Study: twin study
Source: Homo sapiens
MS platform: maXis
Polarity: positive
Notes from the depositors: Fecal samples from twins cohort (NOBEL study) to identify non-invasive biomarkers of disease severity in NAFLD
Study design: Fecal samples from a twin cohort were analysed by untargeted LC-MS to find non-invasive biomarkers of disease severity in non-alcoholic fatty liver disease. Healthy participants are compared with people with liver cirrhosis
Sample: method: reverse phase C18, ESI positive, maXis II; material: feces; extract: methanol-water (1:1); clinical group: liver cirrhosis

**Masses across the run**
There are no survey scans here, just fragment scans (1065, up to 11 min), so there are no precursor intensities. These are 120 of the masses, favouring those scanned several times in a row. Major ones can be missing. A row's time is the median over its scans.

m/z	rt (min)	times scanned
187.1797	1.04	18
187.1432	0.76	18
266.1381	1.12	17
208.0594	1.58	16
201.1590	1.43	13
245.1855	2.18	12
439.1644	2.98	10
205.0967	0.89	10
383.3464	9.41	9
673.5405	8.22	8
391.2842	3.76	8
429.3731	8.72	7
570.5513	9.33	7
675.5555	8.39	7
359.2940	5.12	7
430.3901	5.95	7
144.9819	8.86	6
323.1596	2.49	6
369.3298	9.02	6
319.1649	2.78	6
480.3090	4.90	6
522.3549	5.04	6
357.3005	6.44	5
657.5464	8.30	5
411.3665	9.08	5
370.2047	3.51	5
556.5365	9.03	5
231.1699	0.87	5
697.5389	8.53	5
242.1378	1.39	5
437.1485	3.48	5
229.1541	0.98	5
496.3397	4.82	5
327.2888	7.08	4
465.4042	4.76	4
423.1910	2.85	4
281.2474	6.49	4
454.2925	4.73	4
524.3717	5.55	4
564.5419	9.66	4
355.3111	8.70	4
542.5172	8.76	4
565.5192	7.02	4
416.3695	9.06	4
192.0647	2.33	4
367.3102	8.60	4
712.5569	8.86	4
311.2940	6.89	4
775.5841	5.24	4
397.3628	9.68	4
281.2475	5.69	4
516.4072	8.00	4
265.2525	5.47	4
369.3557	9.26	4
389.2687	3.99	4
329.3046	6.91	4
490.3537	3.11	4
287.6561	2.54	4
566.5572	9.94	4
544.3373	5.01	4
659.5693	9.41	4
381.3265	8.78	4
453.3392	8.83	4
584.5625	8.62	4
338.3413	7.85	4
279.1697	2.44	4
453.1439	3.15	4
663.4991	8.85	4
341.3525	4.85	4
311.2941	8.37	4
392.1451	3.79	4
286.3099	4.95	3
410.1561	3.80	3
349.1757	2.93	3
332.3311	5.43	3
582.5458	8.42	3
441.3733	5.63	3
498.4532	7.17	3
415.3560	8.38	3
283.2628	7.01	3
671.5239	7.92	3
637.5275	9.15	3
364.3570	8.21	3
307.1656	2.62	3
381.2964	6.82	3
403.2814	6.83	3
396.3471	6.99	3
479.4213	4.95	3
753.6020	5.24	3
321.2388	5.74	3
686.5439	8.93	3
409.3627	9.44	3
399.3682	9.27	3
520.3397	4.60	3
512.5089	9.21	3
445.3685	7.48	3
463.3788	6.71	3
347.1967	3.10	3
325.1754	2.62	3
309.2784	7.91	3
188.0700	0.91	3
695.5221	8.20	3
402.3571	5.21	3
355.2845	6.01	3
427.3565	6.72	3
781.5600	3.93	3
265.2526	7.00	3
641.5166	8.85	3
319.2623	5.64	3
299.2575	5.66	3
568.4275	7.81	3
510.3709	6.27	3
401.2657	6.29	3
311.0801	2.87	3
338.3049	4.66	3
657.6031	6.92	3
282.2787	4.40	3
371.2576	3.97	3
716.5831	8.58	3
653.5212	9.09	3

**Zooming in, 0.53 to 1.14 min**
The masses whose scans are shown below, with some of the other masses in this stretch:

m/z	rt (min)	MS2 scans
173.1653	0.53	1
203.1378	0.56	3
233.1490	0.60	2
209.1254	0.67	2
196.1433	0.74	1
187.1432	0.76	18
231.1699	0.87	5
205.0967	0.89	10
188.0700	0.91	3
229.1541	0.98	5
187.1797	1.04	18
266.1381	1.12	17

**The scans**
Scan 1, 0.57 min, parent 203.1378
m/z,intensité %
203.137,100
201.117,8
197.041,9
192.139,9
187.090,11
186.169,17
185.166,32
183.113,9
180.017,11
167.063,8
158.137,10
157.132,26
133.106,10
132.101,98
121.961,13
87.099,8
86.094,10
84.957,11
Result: Likely formula C9H18N2O3 ([M+H]+, ion C9H19N2O3+).
Ranked candidates for C9H18N2O3 [M+H]+: Ala-Leu, CC(C)CC(NC(=O)C(C)N)C(=O)O (27%); Ala-Ile, CCC(C)C(NC(=O)C(C)N)C(=O)O (9%); other (64%)
Peaks: 203.137 C9H19N2O3+ precursor; 157.132 C8H17N2O+; 132.101 C6H14NO2+

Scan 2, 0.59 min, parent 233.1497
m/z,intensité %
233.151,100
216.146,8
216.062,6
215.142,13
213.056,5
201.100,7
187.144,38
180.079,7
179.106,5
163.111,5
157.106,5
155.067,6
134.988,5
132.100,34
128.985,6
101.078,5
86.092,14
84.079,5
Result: Neutral losses: CH2O2 to 187.144.

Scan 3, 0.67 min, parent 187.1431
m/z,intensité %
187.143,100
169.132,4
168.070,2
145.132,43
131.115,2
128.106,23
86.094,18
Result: [M+H]+ of C9H18N2O2; a weak lead is N-(5-acetamidopentyl)acetamide, CC(=O)NCCCCCNC(C)=O or something close to it. This scan alone may not settle the call.
Ranked candidates for C9H18N2O2 [M+H]+: N-(5-acetamidopentyl)acetamide, CC(=O)NCCCCCNC(C)=O (44%); other (56%)
Peaks: 187.143 C9H19N2O2+ precursor; 169.132 C9H17N2O+; 145.132 C7H17N2O+; 128.106 C7H14NO+

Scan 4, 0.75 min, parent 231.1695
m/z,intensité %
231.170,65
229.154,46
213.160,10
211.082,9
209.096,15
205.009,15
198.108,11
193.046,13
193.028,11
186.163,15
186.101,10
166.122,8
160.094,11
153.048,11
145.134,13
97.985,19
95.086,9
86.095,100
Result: Likely formula C11H22N2O3 ([M+H]+, ion C11H23N2O3+).

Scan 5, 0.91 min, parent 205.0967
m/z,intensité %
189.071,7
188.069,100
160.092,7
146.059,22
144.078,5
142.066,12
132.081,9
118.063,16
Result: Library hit: Tryptophan; C11H12N2O2; [M+H]+; c1[nH]c2ccccc2c1CC(N)C(=O)O. The isomer O=C(O)CNCc1c[nH]c2ccccc12 fits about as well.
Peaks: 188.069 C11H10NO2+; 146.059 C9H8NO+

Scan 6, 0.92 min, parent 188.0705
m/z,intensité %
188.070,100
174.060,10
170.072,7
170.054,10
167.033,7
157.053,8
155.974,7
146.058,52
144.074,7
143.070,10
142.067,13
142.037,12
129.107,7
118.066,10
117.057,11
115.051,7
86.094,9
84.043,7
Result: Appears at about the same time as scan 5, and the two masses fit one molecule, C11H12N2O2, as [M+H]+ there and [M+H-NH3]+ here. The ion is then C11H10NO2+.

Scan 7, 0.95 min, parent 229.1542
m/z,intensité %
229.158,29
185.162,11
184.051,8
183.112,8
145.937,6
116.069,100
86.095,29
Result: [M+H]+ of C11H20N2O3; a weak lead is H-Ile-Pro-OH, CCC(C)C(N)C(=O)N1CCCC1C(=O)O or something close to it. Class: Carboxylic acids and derivatives.
Ranked candidates for C11H20N2O3 [M+H]+: H-Ile-Pro-OH, CCC(C)C(N)C(=O)N1CCCC1C(=O)O (36%); Leucylproline, CC(C)CC(N)C(=O)N1CCCC1C(=O)O (6%); other (58%)
Peaks: 183.112 C9H15N2O2+; 116.069 C5H10NO2+; 86.095 C5H12N+

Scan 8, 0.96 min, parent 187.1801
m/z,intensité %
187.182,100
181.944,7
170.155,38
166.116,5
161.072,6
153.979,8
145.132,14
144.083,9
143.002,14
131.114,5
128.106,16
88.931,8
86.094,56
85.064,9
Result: Neutral losses: C3H6 to 145.132, C3H9N to 128.106.

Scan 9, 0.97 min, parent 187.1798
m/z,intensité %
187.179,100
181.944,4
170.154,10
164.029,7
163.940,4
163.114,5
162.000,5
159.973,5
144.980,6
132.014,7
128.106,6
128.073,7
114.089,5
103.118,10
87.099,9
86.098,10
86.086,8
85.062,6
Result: Likely formula C10H22N2O ([M+H]+, ion C10H23N2O+).

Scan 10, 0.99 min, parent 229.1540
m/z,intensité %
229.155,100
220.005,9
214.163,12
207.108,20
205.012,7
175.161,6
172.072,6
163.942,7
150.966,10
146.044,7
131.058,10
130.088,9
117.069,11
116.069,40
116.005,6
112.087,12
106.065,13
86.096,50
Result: By mass alone: 116.069 C5H10NO2+, 86.096 C5H12N+.

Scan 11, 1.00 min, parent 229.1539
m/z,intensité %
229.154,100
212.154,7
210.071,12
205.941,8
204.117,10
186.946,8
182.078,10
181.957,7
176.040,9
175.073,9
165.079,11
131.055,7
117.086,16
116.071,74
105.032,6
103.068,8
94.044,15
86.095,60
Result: Composition C11H21N2O3+; not identified further. This scan alone may not settle the call.

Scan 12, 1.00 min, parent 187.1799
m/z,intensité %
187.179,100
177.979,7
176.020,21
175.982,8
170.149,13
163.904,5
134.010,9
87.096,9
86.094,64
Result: Likely formula C10H22N2O ([M+H]+, ion C10H23N2O+).

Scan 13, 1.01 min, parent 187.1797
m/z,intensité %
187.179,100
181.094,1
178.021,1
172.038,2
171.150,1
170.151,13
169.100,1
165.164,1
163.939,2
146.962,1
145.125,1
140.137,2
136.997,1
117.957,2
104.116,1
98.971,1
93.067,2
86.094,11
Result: Composition C10H23N2O+; not identified further. This scan alone may not settle the call.

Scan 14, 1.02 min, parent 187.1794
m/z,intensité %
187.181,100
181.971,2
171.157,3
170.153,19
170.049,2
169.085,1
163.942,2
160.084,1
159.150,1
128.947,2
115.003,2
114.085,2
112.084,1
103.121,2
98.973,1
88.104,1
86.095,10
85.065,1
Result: Likely formula C10H22N2O ([M+H]+, ion C10H23N2O+).
Ranked candidates for C10H22N2O [M+H]+: N-(3-aminopropyl)heptanamide, CCCCCCC(=O)NCCCN (in silico) (5%); C5:0 Cadaverine, CCCCC(=O)NCCCCCN (in silico) (4%); putrescine-C6:0, CCCCCC(=O)NCCCCN (in silico) (4%); other (87%)
Peaks: 187.181 C10H23N2O+ precursor; 170.153 C10H20NO+; 86.095 C5H12N+; 85.065 C5H9O+

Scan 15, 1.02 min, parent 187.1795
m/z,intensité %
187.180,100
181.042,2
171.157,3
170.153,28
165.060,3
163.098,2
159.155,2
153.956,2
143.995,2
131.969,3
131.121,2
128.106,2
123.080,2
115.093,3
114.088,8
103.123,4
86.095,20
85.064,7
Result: Likely formula C10H22N2O ([M+H]+, ion C10H23N2O+). This scan alone may not settle the call.
Peaks: 187.180 C10H23N2O+ precursor; 170.153 C10H20NO+; 128.106 C7H14NO+; 103.123 C5H15N2+; 86.095 C5H12N+; 85.064 C5H9O+

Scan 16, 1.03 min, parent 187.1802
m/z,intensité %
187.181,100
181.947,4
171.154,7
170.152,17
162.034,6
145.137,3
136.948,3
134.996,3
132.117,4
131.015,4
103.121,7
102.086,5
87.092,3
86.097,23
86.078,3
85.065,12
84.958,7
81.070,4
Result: By mass alone: 103.121 C5H15N2+, 87.092 C4H11N2+, 85.065 C5H9O+.

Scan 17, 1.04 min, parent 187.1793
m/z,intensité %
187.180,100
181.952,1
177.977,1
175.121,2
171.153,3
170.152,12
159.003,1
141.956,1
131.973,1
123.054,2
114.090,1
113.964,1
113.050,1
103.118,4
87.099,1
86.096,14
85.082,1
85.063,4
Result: Composition C10H23N2O+; not identified further. This scan alone may not settle the call.

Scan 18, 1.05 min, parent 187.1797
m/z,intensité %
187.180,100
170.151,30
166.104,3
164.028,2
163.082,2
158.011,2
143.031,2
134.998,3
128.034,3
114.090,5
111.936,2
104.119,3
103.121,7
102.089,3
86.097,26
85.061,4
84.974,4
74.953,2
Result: Composition C10H23N2O+; not identified further. This scan alone may not settle the call.

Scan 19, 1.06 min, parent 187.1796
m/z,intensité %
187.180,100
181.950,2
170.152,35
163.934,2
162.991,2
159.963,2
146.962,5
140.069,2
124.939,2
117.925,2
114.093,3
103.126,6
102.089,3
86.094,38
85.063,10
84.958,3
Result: Composition C10H23N2O+; not identified further. This scan alone may not settle the call.

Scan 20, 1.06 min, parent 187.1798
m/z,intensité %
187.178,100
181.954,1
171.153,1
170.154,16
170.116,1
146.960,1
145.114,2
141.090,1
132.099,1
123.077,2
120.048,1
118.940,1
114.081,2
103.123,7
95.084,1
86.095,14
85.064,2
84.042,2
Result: Likely formula C10H22N2O ([M+H]+, ion C10H23N2O+). This scan alone may not settle the call.
Peaks: 187.178 C10H23N2O+ precursor; 170.154 C10H20NO+; 103.123 C5H15N2+; 86.095 C5H12N+; 85.064 C5H9O+

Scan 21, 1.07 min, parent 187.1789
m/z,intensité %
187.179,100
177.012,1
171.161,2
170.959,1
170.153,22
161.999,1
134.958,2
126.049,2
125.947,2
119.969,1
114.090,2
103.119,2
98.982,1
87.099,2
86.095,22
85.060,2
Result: Likely formula C10H22N2O ([M+H]+, ion C10H23N2O+). This scan alone may not settle the call.
Peaks: 187.179 C10H23N2O+ precursor; 170.153 C10H20NO+; 114.090 C6H12NO+; 86.095 C5H12N+

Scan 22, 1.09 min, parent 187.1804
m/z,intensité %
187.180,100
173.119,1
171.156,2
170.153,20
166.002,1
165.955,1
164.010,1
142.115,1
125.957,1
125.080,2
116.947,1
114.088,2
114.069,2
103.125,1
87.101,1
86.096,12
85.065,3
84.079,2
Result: Likely formula C10H22N2O ([M+H]+, ion C10H23N2O+). This scan alone may not settle the call.
Peaks: 187.180 C10H23N2O+ precursor; 170.153 C10H20NO+; 86.096 C5H12N+; 85.065 C5H9O+

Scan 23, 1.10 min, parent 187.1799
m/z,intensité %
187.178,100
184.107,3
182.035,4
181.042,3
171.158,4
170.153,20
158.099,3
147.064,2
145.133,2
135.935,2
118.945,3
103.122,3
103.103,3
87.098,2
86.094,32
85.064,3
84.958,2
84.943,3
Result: Composition C10H23N2O+; not identified further. This scan alone may not settle the call.

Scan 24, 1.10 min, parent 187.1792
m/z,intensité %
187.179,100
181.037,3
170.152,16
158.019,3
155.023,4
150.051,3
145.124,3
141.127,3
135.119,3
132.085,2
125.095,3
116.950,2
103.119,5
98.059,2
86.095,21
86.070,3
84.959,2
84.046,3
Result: Tentative composition C10H23N2O+.

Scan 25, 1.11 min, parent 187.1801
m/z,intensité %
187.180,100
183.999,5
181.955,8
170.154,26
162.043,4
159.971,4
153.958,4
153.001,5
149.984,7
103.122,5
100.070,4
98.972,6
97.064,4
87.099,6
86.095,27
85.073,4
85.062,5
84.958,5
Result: Likely formula C10H22N2O ([M+H]+, ion C10H23N2O+).

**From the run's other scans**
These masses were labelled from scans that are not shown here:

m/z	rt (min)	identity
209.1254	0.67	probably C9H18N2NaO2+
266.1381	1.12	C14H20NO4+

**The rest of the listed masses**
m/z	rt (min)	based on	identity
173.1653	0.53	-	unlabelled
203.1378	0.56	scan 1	probably C9H18N2O3 [M+H]+
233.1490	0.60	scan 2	unlabelled
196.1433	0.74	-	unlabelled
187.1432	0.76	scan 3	tentatively N-(5-acetamidopentyl)acetamide or an isomer, C9H18N2O2 [M+H]+
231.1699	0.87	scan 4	probably C11H22N2O3 [M+H]+
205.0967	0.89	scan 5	putatively Tryptophan or an isomer, C11H12N2O2 [M+H]+
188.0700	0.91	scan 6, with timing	probably [M+H-NH3]+ of the molecule that gives 205.0967 (putatively Tryptophan or an isomer)
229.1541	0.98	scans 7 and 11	tentatively H-Ile-Pro-OH or an isomer, C11H20N2O3 [M+H]+
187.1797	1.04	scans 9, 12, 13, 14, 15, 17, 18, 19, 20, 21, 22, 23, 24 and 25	probably C10H22N2O [M+H]+

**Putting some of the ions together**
- At 0.89 min, 2 masses probably come from one molecule, putatively Tryptophan or an isomer (C11H12N2O2): 205.0967 [M+H]+ and 188.0700 [M+H-NH3]+.